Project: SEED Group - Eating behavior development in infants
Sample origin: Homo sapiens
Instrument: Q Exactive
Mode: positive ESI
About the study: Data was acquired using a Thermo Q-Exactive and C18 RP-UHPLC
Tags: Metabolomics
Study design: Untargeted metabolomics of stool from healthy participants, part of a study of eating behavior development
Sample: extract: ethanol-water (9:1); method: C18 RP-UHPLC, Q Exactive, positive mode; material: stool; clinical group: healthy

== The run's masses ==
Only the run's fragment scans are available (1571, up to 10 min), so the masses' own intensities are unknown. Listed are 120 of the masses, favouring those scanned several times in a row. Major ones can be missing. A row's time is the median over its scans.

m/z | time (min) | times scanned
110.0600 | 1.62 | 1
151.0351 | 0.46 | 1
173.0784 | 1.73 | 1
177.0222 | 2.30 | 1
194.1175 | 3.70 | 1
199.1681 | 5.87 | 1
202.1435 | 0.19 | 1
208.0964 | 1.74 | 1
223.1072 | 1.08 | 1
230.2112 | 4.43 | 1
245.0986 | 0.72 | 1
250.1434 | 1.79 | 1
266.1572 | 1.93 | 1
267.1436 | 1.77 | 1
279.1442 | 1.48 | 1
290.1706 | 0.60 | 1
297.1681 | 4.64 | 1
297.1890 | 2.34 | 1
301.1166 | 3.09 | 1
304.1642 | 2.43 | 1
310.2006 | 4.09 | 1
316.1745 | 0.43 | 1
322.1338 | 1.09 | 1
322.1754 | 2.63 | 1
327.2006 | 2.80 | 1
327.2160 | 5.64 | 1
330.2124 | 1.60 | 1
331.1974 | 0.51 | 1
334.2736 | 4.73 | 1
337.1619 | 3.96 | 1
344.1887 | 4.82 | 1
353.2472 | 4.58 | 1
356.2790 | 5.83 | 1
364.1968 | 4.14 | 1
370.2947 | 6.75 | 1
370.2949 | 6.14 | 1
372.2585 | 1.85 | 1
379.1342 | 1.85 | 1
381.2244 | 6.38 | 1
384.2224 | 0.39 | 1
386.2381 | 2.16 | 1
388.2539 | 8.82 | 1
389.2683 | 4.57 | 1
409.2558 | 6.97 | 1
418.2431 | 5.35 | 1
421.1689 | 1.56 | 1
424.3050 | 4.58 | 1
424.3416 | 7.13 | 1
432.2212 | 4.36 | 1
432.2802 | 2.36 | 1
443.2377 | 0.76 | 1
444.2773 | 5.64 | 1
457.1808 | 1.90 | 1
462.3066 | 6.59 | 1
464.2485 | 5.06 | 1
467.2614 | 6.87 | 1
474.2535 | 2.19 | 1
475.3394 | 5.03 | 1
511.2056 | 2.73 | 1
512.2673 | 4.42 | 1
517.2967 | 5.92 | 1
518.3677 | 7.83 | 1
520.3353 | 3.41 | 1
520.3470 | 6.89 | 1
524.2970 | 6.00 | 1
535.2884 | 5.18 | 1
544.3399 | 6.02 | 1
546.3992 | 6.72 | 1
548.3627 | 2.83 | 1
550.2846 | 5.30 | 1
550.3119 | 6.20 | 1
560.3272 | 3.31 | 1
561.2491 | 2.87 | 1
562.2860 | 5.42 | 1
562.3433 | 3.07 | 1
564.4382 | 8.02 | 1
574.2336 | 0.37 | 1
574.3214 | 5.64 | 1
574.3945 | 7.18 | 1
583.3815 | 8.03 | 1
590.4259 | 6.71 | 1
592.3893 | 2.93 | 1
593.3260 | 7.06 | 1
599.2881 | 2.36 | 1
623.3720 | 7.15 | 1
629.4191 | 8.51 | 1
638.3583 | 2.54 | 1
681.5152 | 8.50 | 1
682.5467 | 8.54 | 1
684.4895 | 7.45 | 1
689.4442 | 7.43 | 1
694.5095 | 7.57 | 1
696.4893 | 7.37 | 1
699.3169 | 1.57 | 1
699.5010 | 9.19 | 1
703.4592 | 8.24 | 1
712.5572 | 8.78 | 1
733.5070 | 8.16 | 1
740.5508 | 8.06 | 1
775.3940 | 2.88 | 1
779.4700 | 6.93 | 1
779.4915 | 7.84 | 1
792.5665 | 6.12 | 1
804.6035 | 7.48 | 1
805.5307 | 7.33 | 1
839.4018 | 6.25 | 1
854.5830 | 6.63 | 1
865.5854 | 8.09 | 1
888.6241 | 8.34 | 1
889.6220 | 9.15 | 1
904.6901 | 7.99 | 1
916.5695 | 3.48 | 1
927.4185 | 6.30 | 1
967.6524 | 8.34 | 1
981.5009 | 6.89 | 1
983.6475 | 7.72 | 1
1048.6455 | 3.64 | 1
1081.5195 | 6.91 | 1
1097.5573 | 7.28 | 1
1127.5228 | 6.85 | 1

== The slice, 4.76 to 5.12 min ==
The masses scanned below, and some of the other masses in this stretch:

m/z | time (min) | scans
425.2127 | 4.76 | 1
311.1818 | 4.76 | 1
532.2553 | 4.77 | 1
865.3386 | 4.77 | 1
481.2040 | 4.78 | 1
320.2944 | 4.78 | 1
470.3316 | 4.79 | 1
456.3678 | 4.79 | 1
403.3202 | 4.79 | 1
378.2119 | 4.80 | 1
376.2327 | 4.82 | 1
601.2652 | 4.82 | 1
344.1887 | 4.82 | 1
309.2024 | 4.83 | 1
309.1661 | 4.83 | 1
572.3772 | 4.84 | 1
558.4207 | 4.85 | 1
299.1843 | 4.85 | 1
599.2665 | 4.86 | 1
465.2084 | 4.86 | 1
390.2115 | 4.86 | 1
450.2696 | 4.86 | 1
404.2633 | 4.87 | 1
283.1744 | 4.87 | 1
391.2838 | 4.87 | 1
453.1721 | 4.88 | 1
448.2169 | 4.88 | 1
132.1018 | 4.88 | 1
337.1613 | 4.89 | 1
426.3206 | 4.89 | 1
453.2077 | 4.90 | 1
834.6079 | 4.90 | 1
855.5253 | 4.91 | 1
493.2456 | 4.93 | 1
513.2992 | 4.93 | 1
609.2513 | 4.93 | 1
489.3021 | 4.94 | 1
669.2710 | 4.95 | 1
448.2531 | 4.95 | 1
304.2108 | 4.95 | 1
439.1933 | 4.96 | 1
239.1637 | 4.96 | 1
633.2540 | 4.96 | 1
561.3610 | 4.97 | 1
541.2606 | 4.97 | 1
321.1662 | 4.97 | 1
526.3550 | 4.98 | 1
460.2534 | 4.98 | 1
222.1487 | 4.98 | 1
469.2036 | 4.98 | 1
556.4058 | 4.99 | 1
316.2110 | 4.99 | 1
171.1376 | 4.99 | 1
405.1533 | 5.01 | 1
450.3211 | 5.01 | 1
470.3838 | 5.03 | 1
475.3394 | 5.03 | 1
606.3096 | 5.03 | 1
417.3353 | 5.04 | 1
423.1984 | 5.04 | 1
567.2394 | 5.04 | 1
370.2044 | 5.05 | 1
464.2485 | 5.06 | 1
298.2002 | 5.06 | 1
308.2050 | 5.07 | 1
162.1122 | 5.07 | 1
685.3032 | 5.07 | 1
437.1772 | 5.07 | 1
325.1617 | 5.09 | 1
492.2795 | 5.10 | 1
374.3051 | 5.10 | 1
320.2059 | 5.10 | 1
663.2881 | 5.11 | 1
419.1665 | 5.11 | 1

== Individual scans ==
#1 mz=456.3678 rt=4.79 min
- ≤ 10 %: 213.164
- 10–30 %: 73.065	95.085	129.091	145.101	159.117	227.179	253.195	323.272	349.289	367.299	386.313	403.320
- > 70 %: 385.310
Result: Tentatively CC(O)C(O)CCC(C)C1CCC2C3C(O)CC4CC(O)CCC4(C)C3CC(O)C12C or a related isomer (C26H46O5, [M+NH4]+).
Fragment ions: m/z 73.065 C4H9O+; m/z 95.085 C7H11+; m/z 129.091 C7H13O2+; m/z 145.101 C11H13+; m/z 159.117 C12H15+; m/z 213.164 C16H21+; m/z 227.179 C17H23+; m/z 323.272 C24H35+; m/z 367.299 C26H39O+; m/z 385.310 C26H41O2+; m/z 403.320 C26H43O3+
Possible structures for C26H46O5 [M+NH4]+ (probability): CC(O)C(O)CCC(C)C1CCC2C3C(O)CC4CC(O)CCC4(C)C3CC(O)C12C 22%; CC(CCC(O)CCO)C1CCC2C3C(O)CC4CC(O)CCC4(C)C3CC(O)C12C 13%; something else 65%

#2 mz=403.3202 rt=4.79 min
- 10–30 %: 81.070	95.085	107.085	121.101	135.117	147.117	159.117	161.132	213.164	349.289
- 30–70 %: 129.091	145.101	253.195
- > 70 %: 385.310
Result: Elutes with scan 1, and together they fit one molecule, C26H46O5, as [M+NH4]+ there and [M+H-2H2O]+ here. The ion is then C26H43O3+.
Fragment ions: m/z 81.070 C6H9+; m/z 95.085 C7H11+; m/z 107.085 C8H11+; m/z 121.101 C9H13+; m/z 129.091 C7H13O2+; m/z 135.117 C10H15+; m/z 145.101 C11H13+; m/z 147.117 C11H15+; m/z 159.117 C12H15+; m/z 161.132 C12H17+; m/z 213.164 C16H21+; m/z 349.289 C26H37+; m/z 385.310 C26H41O2+

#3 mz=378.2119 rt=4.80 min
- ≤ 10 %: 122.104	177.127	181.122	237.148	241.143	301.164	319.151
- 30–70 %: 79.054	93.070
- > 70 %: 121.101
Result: Likely formula C17H28O8 ([M+NH4]+, ion C17H32NO8+).
Fragment ions: m/z 79.054 C6H7+; m/z 93.070 C7H9+; m/z 121.101 C9H13+; m/z 237.148 C14H21O3+; m/z 241.143 C13H21O4+; m/z 301.164 C15H25O6+
Possible structures for C17H28O8 [M+NH4]+ (probability): 4,6,8-triacetyloxynonan-2-yl acetate, CC(=O)OC(C)CC(CC(CC(C)OC(C)=O)OC(C)=O)OC(C)=O 21%; [5-acetyloxy-3,3-bis(2-acetyloxyethyl)pentyl] acetate, CC(=O)OCCC(CCOC(C)=O)(CCOC(C)=O)CCOC(C)=O 14%; [(2R,3R,4R,5S)-3,4,5-triacetyloxynonan-2-yl] acetate, CCCCC(OC(C)=O)C(OC(C)=O)C(OC(C)=O)C(C)OC(C)=O 6%; something else 59%

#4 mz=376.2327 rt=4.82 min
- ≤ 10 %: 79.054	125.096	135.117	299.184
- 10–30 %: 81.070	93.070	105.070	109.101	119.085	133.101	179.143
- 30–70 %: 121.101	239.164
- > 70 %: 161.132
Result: Likely formula C18H30O7 ([M+NH4]+, ion C18H34NO7+).
Fragment ions: m/z 79.054 C6H7+; m/z 81.070 C6H9+; m/z 93.070 C7H9+; m/z 105.070 C8H9+; m/z 109.101 C8H13+; m/z 119.085 C9H11+; m/z 121.101 C9H13+; m/z 125.096 C8H13O+; m/z 135.117 C10H15+; m/z 161.132 C12H17+; m/z 179.143 C12H19O+; m/z 239.164 C14H23O3+; m/z 299.184 C16H27O5+

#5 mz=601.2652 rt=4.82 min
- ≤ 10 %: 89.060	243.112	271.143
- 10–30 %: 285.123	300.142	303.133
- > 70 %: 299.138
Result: Ion formula C33H37N4O7+; adduct and structure open.
Fragment ions: m/z 243.112 C14H15N2O2+; m/z 271.143 C16H19N2O2+; m/z 285.123 C16H17N2O3+; m/z 299.138 C17H19N2O3+; m/z 303.133 C16H19N2O4+

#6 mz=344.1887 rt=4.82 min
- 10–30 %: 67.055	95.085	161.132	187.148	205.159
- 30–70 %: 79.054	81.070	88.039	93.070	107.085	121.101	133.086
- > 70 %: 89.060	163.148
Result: Tentative composition C17H30NO4S+.
Fragment ions: m/z 67.055 C5H7+; m/z 79.054 C6H7+; m/z 81.070 C6H9+; m/z 88.039 C3H6NO2+; m/z 93.070 C7H9+; m/z 95.085 C7H11+; m/z 107.085 C8H11+; m/z 121.101 C9H13+; m/z 161.132 C12H17+; m/z 163.148 C12H19+; m/z 187.148 C14H19+; m/z 205.159 C14H21O+

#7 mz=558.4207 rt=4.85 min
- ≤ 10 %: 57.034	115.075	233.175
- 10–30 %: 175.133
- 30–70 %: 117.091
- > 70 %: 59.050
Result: PPG (9), CC(O)COC(C)COC(C)COC(C)COC(C)COC(C)COC(C)COC(C)COC(C)CO; C27H56O10, [M+NH4]+. No standard was run. Likely class: Organooxygen compounds.
Fragment ions: m/z 57.034 C3H5O+; m/z 59.050 C3H7O+; m/z 115.075 C6H11O2+; m/z 117.091 C6H13O2+; m/z 175.133 C9H19O3+; m/z 233.175 C12H25O4+
Possible structures for C27H56O10 [M+NH4]+ (probability): PPG (9), CC(O)COC(C)COC(C)COC(C)COC(C)COC(C)COC(C)COC(C)COC(C)CO 97%; something else 3%

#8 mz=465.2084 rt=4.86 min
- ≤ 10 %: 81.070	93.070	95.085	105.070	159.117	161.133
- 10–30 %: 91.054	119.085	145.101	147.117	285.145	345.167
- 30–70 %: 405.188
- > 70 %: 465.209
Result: Likely formula C22H34O9 ([M+Na]+, ion C22H34NaO9+).
Fragment ions: m/z 81.070 C6H9+; m/z 91.054 C7H7+; m/z 93.070 C7H9+; m/z 95.085 C7H11+; m/z 105.070 C8H9+; m/z 119.085 C9H11+; m/z 145.101 C11H13+; m/z 147.117 C11H15+; m/z 159.117 C12H15+; m/z 161.133 C12H17+; m/z 285.145 C16H22NaO3+; m/z 345.167 C18H26NaO5+; m/z 405.188 C20H30NaO7+; m/z 465.209 precursor

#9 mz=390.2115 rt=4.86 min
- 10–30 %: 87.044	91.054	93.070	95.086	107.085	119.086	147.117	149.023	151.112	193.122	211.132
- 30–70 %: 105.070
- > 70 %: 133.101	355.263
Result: Likely formula C18H28O8 ([M+NH4]+, ion C18H32NO8+).
Fragment ions: m/z 87.044 C4H7O2+; m/z 91.054 C7H7+; m/z 93.070 C7H9+; m/z 95.086 C7H11+; m/z 105.070 C8H9+; m/z 107.085 C8H11+; m/z 119.086 C9H11+; m/z 147.117 C11H15+; m/z 149.023 C8H5O3+; m/z 151.112 C10H15O+; m/z 193.122 C12H17O2+; m/z 211.132 C12H19O3+
Possible structures for C18H28O8 [M+NH4]+ (probability): [2,4,5-tris(acetyloxymethyl)cyclohexyl]methyl acetate, CC(=O)OCC1CC(COC(C)=O)C(COC(C)=O)CC1COC(C)=O 20%; something else 80%

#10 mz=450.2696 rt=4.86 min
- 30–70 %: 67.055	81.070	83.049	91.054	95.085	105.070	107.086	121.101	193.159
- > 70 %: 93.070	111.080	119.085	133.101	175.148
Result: Likely formula C21H36O9 ([M+NH4]+, ion C21H40NO9+).
Fragment ions: m/z 67.055 C5H7+; m/z 81.070 C6H9+; m/z 83.049 C5H7O+; m/z 91.054 C7H7+; m/z 93.070 C7H9+; m/z 95.085 C7H11+; m/z 105.070 C8H9+; m/z 107.086 C8H11+; m/z 111.080 C7H11O+; m/z 119.085 C9H11+; m/z 121.101 C9H13+; m/z 175.148 C13H19+; m/z 193.159 C13H21O+

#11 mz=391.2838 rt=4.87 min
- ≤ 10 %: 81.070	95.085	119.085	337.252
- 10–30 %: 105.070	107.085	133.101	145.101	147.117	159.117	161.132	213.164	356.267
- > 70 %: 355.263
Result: Putatively cholic acid (C24H40O5, [M+H-H2O]+): CC(CCC(=O)O)C1CCC2C3C(O)CC4CC(O)CCC4(C)C3CC(O)C12C Alternative with the same formula: Muricholic acid (CC(CCC(=O)O)C1CCC2C3C(O)C(O)C4CC(O)CCC4(C)C3CCC12C).
Fragment ions: m/z 81.070 C6H9+; m/z 95.085 C7H11+; m/z 105.070 C8H9+; m/z 107.085 C8H11+; m/z 119.085 C9H11+; m/z 145.101 C11H13+; m/z 147.117 C11H15+; m/z 159.117 C12H15+; m/z 161.132 C12H17+; m/z 213.164 C16H21+; m/z 337.252 C24H33O+; m/z 355.263 C24H35O2+

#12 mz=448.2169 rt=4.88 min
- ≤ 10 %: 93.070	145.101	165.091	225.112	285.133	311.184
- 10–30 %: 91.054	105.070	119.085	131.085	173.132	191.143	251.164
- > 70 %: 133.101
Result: Likely formula C20H30O10 ([M+NH4]+, ion C20H34NO10+).
Fragment ions: m/z 91.054 C7H7+; m/z 93.070 C7H9+; m/z 105.070 C8H9+; m/z 119.085 C9H11+; m/z 131.085 C10H11+; m/z 145.101 C11H13+; m/z 165.091 C10H13O2+; m/z 173.132 C13H17+; m/z 191.143 C13H19O+; m/z 225.112 C12H17O4+; m/z 251.164 C15H23O3+; m/z 285.133 C14H21O6+; m/z 311.184 C17H27O5+
Possible structures for C20H30O10 [M+NH4]+ (probability): CC(=O)OC(C)CC(CC(CC1CC(OC(C)=O)CC(=O)O1)OC(C)=O)OC(C)=O 29%; CC(=O)OCC1C(COC(C)=O)C(COC(C)=O)C(COC(C)=O)C1COC(C)=O 3%; something else 68%

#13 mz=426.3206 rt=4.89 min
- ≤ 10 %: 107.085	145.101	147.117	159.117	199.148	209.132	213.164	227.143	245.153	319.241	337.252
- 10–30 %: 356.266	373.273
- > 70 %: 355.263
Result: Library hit: cholic acid; C24H40O5; [M+NH4]+; CC(CCC(=O)O)C1CCC2C3C(O)CC4CC(O)CCC4(C)C3CC(O)C12C. Regioisomers cannot be ruled out by MS2.
Fragment ions: m/z 107.085 C8H11+; m/z 145.101 C11H13+; m/z 147.117 C11H15+; m/z 159.117 C12H15+; m/z 199.148 C15H19+; m/z 209.132 C16H17+; m/z 213.164 C16H21+; m/z 227.143 C16H19O+; m/z 337.252 C24H33O+; m/z 355.263 C24H35O2+; m/z 373.273 C24H37O3+

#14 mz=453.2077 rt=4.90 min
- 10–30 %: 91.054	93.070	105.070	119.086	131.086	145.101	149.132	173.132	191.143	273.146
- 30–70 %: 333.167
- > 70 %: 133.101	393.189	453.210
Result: Likely formula C21H34O9 ([M+Na]+, ion C21H34NaO9+).
Fragment ions: m/z 91.054 C7H7+; m/z 93.070 C7H9+; m/z 105.070 C8H9+; m/z 119.086 C9H11+; m/z 131.086 C10H11+; m/z 145.101 C11H13+; m/z 149.132 C11H17+; m/z 173.132 C13H17+; m/z 191.143 C13H19O+; m/z 273.146 C15H22NaO3+; m/z 333.167 C17H26NaO5+; m/z 393.189 C19H30NaO7+; m/z 453.210 precursor

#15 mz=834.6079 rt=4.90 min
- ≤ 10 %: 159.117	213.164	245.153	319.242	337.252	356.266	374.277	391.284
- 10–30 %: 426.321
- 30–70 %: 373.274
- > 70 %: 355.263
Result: Elutes with scan 11, and together they fit one molecule, C24H40O5, as [M+H-H2O]+ there and [2M+NH4]+ here. That would make the ion C48H84NO10+.
Fragment ions: m/z 245.153 C16H21O2+; m/z 337.252 C24H33O+; m/z 355.263 C24H35O2+; m/z 373.274 C24H37O3+; m/z 426.321 C24H44NO5+

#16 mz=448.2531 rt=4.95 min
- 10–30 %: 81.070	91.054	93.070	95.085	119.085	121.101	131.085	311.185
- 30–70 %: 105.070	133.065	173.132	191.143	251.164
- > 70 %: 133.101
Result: Comes out with scan 14, and the two masses fit one molecule, C21H34O9, as [M+Na]+ there and [M+NH4]+ here. The ion is then C21H38NO9+.
Fragment ions: m/z 81.070 C6H9+; m/z 91.054 C7H7+; m/z 93.070 C7H9+; m/z 95.085 C7H11+; m/z 105.070 C8H9+; m/z 119.085 C9H11+; m/z 121.101 C9H13+; m/z 131.085 C10H11+; m/z 133.065 C9H9O+; m/z 173.132 C13H17+; m/z 191.143 C13H19O+; m/z 251.164 C15H23O3+; m/z 311.185 C17H27O5+

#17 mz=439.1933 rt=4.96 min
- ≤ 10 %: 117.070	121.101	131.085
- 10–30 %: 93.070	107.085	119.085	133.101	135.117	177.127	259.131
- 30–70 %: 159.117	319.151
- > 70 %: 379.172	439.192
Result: Likely formula C20H32O9 ([M+Na]+, ion C20H32NaO9+).
Fragment ions: m/z 93.070 C7H9+; m/z 107.085 C8H11+; m/z 117.070 C9H9+; m/z 119.085 C9H11+; m/z 121.101 C9H13+; m/z 131.085 C10H11+; m/z 135.117 C10H15+; m/z 159.117 C12H15+; m/z 177.127 C12H17O+; m/z 259.131 C14H20NaO3+; m/z 319.151 C16H24NaO5+; m/z 379.172 C18H28NaO7+; m/z 439.192 precursor

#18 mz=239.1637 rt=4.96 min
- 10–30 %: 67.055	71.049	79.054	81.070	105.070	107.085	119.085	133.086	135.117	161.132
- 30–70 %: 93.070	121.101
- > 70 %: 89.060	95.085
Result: Ion formula C14H23O3+; adduct and structure open.
Fragment ions: m/z 67.055 C5H7+; m/z 71.049 C4H7O+; m/z 79.054 C6H7+; m/z 81.070 C6H9+; m/z 93.070 C7H9+; m/z 95.085 C7H11+; m/z 105.070 C8H9+; m/z 107.085 C8H11+; m/z 119.085 C9H11+; m/z 121.101 C9H13+; m/z 135.117 C10H15+; m/z 161.132 C12H17+

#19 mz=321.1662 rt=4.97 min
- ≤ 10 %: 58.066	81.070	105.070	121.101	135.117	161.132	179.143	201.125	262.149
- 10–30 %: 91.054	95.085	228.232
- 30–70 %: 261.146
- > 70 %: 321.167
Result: Likely formula C16H26O5 ([M+Na]+, ion C16H26NaO5+).
Fragment ions: m/z 81.070 C6H9+; m/z 91.054 C7H7+; m/z 95.085 C7H11+; m/z 105.070 C8H9+; m/z 121.101 C9H13+; m/z 135.117 C10H15+; m/z 161.132 C12H17+; m/z 179.143 C12H19O+; m/z 201.125 C12H18NaO+; m/z 261.146 C14H22NaO3+; m/z 321.167 precursor

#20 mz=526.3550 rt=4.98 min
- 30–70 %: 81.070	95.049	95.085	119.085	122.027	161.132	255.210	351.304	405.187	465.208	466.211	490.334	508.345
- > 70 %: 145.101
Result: Likely formula C29H51NO5S ([M+H]+, ion C29H52NO5S+).
Fragment ions: m/z 81.070 C6H9+; m/z 95.049 C6H7O+; m/z 95.085 C7H11+; m/z 119.085 C9H11+; m/z 122.027 C3H8NO2S+; m/z 145.101 C11H13+; m/z 161.132 C12H17+; m/z 255.210 C19H27+; m/z 351.304 C26H39+; m/z 490.334 C29H48NO3S+; m/z 508.345 C29H50NO4S+

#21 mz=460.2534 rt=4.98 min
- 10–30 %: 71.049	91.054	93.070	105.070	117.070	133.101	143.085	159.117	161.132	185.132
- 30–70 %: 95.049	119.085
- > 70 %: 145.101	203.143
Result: Likely formula C22H34O9 ([M+NH4]+, ion C22H38NO9+).
Fragment ions: m/z 71.049 C4H7O+; m/z 91.054 C7H7+; m/z 93.070 C7H9+; m/z 95.049 C6H7O+; m/z 105.070 C8H9+; m/z 117.070 C9H9+; m/z 119.085 C9H11+; m/z 143.085 C11H11+; m/z 145.101 C11H13+; m/z 159.117 C12H15+; m/z 161.132 C12H17+; m/z 185.132 C14H17+; m/z 203.143 C14H19O+

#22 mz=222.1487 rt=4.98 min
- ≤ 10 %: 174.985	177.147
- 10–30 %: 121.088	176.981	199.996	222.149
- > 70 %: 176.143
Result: Ion formula C13H20NO2+; adduct and structure open.
Fragment ions: m/z 121.088 C8H11N+•; m/z 176.143 C12H18N+; m/z 222.149 precursor

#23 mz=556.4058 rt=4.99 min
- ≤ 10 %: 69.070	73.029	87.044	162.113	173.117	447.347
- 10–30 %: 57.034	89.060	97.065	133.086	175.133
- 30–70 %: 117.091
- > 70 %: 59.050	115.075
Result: Likely formula C27H54O10 ([M+NH4]+, ion C27H58NO10+).
Fragment ions: m/z 57.034 C3H5O+; m/z 59.050 C3H7O+; m/z 69.070 C5H9+; m/z 73.029 C3H5O2+; m/z 87.044 C4H7O2+; m/z 89.060 C4H9O2+; m/z 97.065 C6H9O+; m/z 115.075 C6H11O2+; m/z 117.091 C6H13O2+; m/z 162.113 C7H16NO3+; m/z 173.117 C9H17O3+; m/z 175.133 C9H19O3+
Possible structures for C27H54O10 [M+NH4]+ (probability): CC(O)COC(C)COC(C)COC(C)COC(C)COC(C)COC(C)COC(C)COCC1CO1 (in silico) 11%; CC(CO)OCC(C)OCC(C)OCC(C)OCC(C)OCC(C)OCC(C)OCC(C)OCC1CO1 (in silico) 3%; something else 86%

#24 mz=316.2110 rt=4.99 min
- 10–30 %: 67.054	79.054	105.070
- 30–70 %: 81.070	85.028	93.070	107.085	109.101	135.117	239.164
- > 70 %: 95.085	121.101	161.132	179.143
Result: Comes out with scan 19, and the two masses fit one molecule, C16H26O5, as [M+Na]+ there and [M+NH4]+ here. So this ion is probably C16H30NO5+.
Fragment ions: m/z 67.054 C5H7+; m/z 79.054 C6H7+; m/z 81.070 C6H9+; m/z 85.028 C4H5O2+; m/z 93.070 C7H9+; m/z 95.085 C7H11+; m/z 105.070 C8H9+; m/z 107.085 C8H11+; m/z 109.101 C8H13+; m/z 121.101 C9H13+; m/z 135.117 C10H15+; m/z 161.132 C12H17+; m/z 179.143 C12H19O+; m/z 239.164 C14H23O3+

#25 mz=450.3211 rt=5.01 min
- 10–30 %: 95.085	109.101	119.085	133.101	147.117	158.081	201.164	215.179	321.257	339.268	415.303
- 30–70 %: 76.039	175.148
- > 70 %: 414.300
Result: C26H43NO5, seen as [M+H]+. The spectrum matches Glycoursodeoxycholic acid, CC(CCC(=O)NCC(=O)O)C1CCC2C3C(O)CC4CC(O)CCC4(C)C3CCC12C (MSI level 2). Alternative with the same formula: glycodeoxycholic acid (CC(CCC(=O)NCC(=O)O)C1CCC2C3CCC4CC(O)CCC4(C)C3CC(O)C12C).
Fragment ions: m/z 76.039 C2H6NO2+; m/z 95.085 C7H11+; m/z 109.101 C8H13+; m/z 119.085 C9H11+; m/z 147.117 C11H15+; m/z 158.081 C7H12NO3+; m/z 175.148 C13H19+; m/z 201.164 C15H21+; m/z 215.179 C16H23+; m/z 321.257 C24H33+; m/z 339.268 C24H35O+; m/z 414.300 C26H40NO3+

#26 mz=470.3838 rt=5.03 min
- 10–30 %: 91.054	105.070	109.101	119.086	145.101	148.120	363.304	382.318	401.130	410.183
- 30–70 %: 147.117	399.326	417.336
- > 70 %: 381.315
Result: Likely formula C27H48O5 ([M+NH4]+, ion C27H52NO5+). Likely class: Steroids and steroid derivatives.
Fragment ions: m/z 91.054 C7H7+; m/z 105.070 C8H9+; m/z 109.101 C8H13+; m/z 119.086 C9H11+; m/z 145.101 C11H13+; m/z 147.117 C11H15+; m/z 381.315 C27H41O+; m/z 399.326 C27H43O2+; m/z 417.336 C27H45O3+
Possible structures for C27H48O5 [M+NH4]+ (probability): 5beta-Bufol, CC(CCCC(C)(O)CO)C1CCC2C3C(O)CC4CC(O)CCC4(C)C3CC(O)C12C 14%; 5b-Cholestane-3a,7a,12a,24,25-pentol, CC(CCC(O)C(C)(C)O)C1CCC2C3C(O)CC4CC(O)CCC4(C)C3CC(O)C12C 8%; 5b-Cholestane-3a,7a,12a,23R,25-pentol, CC(CC(O)CC(C)(C)O)C1CCC2C3C(O)CC4CC(O)CCC4(C)C3CC(O)C12C 5%; 5beta-cholestane-3alpha,7alpha,12alpha,24,26-pentol, CC(CO)C(O)CCC(C)C1CCC2C3C(O)CC4CC(O)CCC4(C)C3CC(O)C12C 4%; something else 69%

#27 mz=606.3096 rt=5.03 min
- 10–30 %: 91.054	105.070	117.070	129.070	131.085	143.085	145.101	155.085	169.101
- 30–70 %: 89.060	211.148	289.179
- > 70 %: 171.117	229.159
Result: Likely formula C28H44O13 ([M+NH4]+, ion C28H48NO13+).
Fragment ions: m/z 89.060 C4H9O2+; m/z 91.054 C7H7+; m/z 105.070 C8H9+; m/z 117.070 C9H9+; m/z 129.070 C10H9+; m/z 131.085 C10H11+; m/z 143.085 C11H11+; m/z 145.101 C11H13+; m/z 155.085 C12H11+; m/z 169.101 C13H13+; m/z 171.117 C13H15+; m/z 211.148 C16H19+; m/z 229.159 C16H21O+; m/z 289.179 C18H25O3+

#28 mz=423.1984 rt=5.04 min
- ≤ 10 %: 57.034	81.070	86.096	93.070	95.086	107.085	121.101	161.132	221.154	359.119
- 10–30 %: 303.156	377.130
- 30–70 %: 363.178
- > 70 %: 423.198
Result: Likely formula C20H32O8 ([M+Na]+, ion C20H32NaO8+).
Fragment ions: m/z 57.034 C3H5O+; m/z 81.070 C6H9+; m/z 93.070 C7H9+; m/z 95.086 C7H11+; m/z 107.085 C8H11+; m/z 121.101 C9H13+; m/z 161.132 C12H17+; m/z 221.154 C14H21O2+; m/z 303.156 C16H24NaO4+; m/z 363.178 C18H28NaO6+; m/z 423.198 precursor

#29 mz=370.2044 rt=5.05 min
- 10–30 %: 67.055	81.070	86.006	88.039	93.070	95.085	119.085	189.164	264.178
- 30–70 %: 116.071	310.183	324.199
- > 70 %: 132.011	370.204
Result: Likely formula C19H31NO4S ([M+H]+, ion C19H32NO4S+). Likely class: Carboxylic acids and derivatives.
Fragment ions: m/z 67.055 C5H7+; m/z 81.070 C6H9+; m/z 86.006 C3H4NS+; m/z 88.039 C3H6NO2+; m/z 93.070 C7H9+; m/z 95.085 C7H11+; m/z 116.071 C5H10NO2+; m/z 119.085 C9H11+; m/z 132.011 C4H6NO2S+; m/z 189.164 C14H21+; m/z 264.178 C16H26NS+; m/z 310.183 C17H28NO2S+; m/z 324.199 C18H30NO2S+; m/z 370.204 precursor

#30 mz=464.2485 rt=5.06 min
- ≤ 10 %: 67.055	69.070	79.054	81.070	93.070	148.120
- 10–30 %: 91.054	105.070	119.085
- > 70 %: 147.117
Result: Likely formula C21H34O10 ([M+NH4]+, ion C21H38NO10+).
Fragment ions: m/z 67.055 C5H7+; m/z 81.070 C6H9+; m/z 91.054 C7H7+; m/z 105.070 C8H9+; m/z 119.085 C9H11+; m/z 147.117 C11H15+

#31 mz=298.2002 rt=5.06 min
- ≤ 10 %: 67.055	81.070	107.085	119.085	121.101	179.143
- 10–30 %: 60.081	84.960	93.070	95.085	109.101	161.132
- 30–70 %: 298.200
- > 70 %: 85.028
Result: Lipid: CAR 9:2 (C16H27NO4, [M+H]+).
Fragment ions: m/z 60.081 C3H10N+; m/z 67.055 C5H7+; m/z 81.070 C6H9+; m/z 85.028 C4H5O2+; m/z 93.070 C7H9+; m/z 95.085 C7H11+; m/z 107.085 C8H11+; m/z 109.101 C8H13+; m/z 119.085 C9H11+; m/z 121.101 C9H13+; m/z 161.132 C12H17+; m/z 179.143 C12H19O+; m/z 298.200 precursor

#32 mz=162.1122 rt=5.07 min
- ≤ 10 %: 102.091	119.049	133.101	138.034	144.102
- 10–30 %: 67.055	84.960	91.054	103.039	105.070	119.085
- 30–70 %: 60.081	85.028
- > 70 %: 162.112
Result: Ion formula C7H16NO3+; adduct and structure open.
Fragment ions: m/z 60.081 C3H10N+; m/z 67.055 C5H7+; m/z 85.028 C4H5O2+; m/z 91.054 C7H7+; m/z 102.091 C5H12NO+; m/z 103.039 C4H7O3+; m/z 144.102 C7H14NO2+; m/z 162.112 precursor

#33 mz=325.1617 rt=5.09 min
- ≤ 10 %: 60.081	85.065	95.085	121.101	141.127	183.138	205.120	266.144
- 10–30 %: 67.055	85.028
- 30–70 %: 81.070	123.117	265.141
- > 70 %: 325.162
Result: Likely formula C15H26O6 ([M+Na]+, ion C15H26NaO6+). Likely class: Carboxylic acids and derivatives.
Fragment ions: m/z 67.055 C5H7+; m/z 81.070 C6H9+; m/z 85.028 C4H5O2+; m/z 85.065 C5H9O+; m/z 95.085 C7H11+; m/z 121.101 C9H13+; m/z 123.117 C9H15+; m/z 141.127 C9H17O+; m/z 183.138 C11H19O2+; m/z 205.120 C11H18NaO2+; m/z 265.141 C13H22NaO4+; m/z 325.162 precursor
Possible structures for C15H26O6 [M+Na]+ (probability): (3,6-diacetyloxy-2,4-dimethylheptyl) acetate, CC(=O)OCC(C)C(OC(C)=O)C(C)CC(C)OC(C)=O 5%; [(3R,4S,6R)-4,6-diacetyloxy-7-methyloctan-3-yl] acetate, CCC(OC(C)=O)C(CC(OC(C)=O)C(C)C)OC(C)=O 4%; CCCCCC(OC(C)=O)C(CCOC(C)=O)OC(C)=O (in silico) 3%; something else 88%

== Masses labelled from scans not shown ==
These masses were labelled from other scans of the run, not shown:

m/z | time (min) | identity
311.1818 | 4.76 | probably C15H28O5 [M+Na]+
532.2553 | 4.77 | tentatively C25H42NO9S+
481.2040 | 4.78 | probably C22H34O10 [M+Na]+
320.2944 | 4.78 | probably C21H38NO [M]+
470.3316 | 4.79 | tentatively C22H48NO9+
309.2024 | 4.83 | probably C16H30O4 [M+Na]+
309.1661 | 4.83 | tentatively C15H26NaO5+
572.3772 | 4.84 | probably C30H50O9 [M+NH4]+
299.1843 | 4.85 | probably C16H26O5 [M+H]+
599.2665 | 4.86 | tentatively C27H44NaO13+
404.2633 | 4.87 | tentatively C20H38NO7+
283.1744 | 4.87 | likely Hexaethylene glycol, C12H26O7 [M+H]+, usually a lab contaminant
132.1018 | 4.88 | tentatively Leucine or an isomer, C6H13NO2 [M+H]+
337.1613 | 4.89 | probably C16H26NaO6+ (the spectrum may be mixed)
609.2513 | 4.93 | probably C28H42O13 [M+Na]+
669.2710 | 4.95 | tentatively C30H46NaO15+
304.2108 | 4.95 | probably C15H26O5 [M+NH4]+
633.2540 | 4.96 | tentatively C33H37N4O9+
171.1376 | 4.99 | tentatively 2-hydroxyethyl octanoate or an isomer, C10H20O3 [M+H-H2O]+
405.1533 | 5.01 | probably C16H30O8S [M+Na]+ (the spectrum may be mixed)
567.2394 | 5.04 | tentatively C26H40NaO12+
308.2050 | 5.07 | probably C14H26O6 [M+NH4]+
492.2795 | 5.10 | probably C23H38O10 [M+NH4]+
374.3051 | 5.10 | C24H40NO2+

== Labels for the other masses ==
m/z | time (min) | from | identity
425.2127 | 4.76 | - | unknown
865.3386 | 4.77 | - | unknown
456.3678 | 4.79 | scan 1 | tentatively CC(O)C(O)CCC(C)C1CCC2C3C(O)CC4CC(O)CCC4(C)C3CC(O)C12C or an isomer, C26H46O5 [M+NH4]+
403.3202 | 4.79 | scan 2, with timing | probably [M+H-2H2O]+ of the molecule that gives 456.3678 (C26H46O5)
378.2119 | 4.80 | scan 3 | probably C17H28O8 [M+NH4]+
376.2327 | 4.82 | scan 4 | probably C18H30O7 [M+NH4]+
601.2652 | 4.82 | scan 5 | C33H37N4O7+
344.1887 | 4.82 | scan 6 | tentatively C17H30NO4S+
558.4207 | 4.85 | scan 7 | PPG (9), C27H56O10 [M+NH4]+, usually a lab contaminant
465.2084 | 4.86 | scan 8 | probably C22H34O9 [M+Na]+
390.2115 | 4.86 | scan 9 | probably C18H28O8 [M+NH4]+
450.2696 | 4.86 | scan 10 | probably C21H36O9 [M+NH4]+
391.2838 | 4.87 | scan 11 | putatively cholic acid or an isomer, C24H40O5 [M+H-H2O]+
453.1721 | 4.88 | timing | probably [M+Na]+ of the molecule that gives 448.2169 (C20H30O10)
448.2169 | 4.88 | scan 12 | probably C20H30O10 [M+NH4]+
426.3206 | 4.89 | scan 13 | putatively cholic acid, C24H40O5 [M+NH4]+
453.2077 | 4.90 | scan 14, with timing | probably [M+Na]+ of the molecule that gives 448.2531 (C21H34O9)
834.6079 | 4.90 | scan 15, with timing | probably [2M+NH4]+ of the molecule that gives 426.3206 (putatively cholic acid)
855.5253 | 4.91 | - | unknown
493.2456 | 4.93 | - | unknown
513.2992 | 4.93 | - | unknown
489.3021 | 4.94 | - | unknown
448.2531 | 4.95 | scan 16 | probably C21H34O9 [M+NH4]+
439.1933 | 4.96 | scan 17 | probably C20H32O9 [M+Na]+
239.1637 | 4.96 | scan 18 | C14H23O3+
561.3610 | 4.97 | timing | probably [M+Na]+ of the molecule that gives 556.4058 (C27H54O10)
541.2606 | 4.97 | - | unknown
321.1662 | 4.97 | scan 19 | probably C16H26O5 [M+Na]+
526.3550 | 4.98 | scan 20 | probably C29H51NO5S [M+H]+
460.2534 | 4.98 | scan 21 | probably C22H34O9 [M+NH4]+
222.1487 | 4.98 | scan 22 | C13H20NO2+
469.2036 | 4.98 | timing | probably [M+Na]+ of the molecule that gives 464.2485 (C21H34O10)
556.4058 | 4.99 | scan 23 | probably C27H54O10 [M+NH4]+
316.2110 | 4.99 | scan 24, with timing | probably [M+NH4]+ of the molecule that gives 321.1662 (C16H26O5)
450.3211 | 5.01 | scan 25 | putatively Glycoursodeoxycholic acid or an isomer, C26H43NO5 [M+H]+
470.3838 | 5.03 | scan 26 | probably C27H48O5 [M+NH4]+
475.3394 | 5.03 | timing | probably [M+Na]+ of the molecule that gives 470.3838 (C27H48O5)
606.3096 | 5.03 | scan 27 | probably C28H44O13 [M+NH4]+
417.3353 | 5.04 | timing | probably [M+H-2H2O]+ of the molecule that gives 470.3838 (C27H48O5)
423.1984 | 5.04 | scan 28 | probably C20H32O8 [M+Na]+
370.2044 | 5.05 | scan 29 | probably C19H31NO4S [M+H]+
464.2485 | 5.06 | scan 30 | probably C21H34O10 [M+NH4]+
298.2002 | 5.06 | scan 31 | CAR 9:2, C16H27NO4 [M+H]+
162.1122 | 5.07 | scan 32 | C7H16NO3+
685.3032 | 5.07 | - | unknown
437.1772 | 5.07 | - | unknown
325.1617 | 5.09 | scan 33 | probably C15H26O6 [M+Na]+
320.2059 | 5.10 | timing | probably [M+NH4]+ of the molecule that gives 325.1617 (C15H26O6)
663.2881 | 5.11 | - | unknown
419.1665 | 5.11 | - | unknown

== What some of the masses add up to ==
- At 4.79 min, 2 masses probably come from one molecule, tentatively CC(O)C(O)CCC(C)C1CCC2C3C(O)CC4CC(O)CCC4(C)C3CC(O)C12C or an isomer (C26H46O5): 456.3678 [M+NH4]+ and 403.3202 [M+H-2H2O]+.
- At 4.88 min, 2 masses probably come from one molecule, C20H30O10: 448.2169 [M+NH4]+ and 453.1721 [M+Na]+.
- At 4.89 min, 2 masses probably come from one molecule, putatively cholic acid (C24H40O5): 426.3206 [M+NH4]+ and 834.6079 [2M+NH4]+.
- At 4.95 min, 2 masses probably come from one molecule, C21H34O9: 448.2531 [M+NH4]+ and 453.2077 [M+Na]+.
- At 4.97 min, 2 masses probably come from one molecule, C16H26O5: 321.1662 [M+Na]+ and 316.2110 [M+NH4]+.
- At 4.99 min, 2 masses probably come from one molecule, C27H54O10: 556.4058 [M+NH4]+ and 561.3610 [M+Na]+.
- At 5.03 min, 3 masses probably come from one molecule, C27H48O5: 470.3838 [M+NH4]+, 475.3394 [M+Na]+ and 417.3353 [M+H-2H2O]+.
- At 5.06 min, 2 masses probably come from one molecule, C21H34O10: 464.2485 [M+NH4]+ and 469.2036 [M+Na]+.
- At 5.09 min, 2 masses probably come from one molecule, C15H26O6: 325.1617 [M+Na]+ and 320.2059 [M+NH4]+.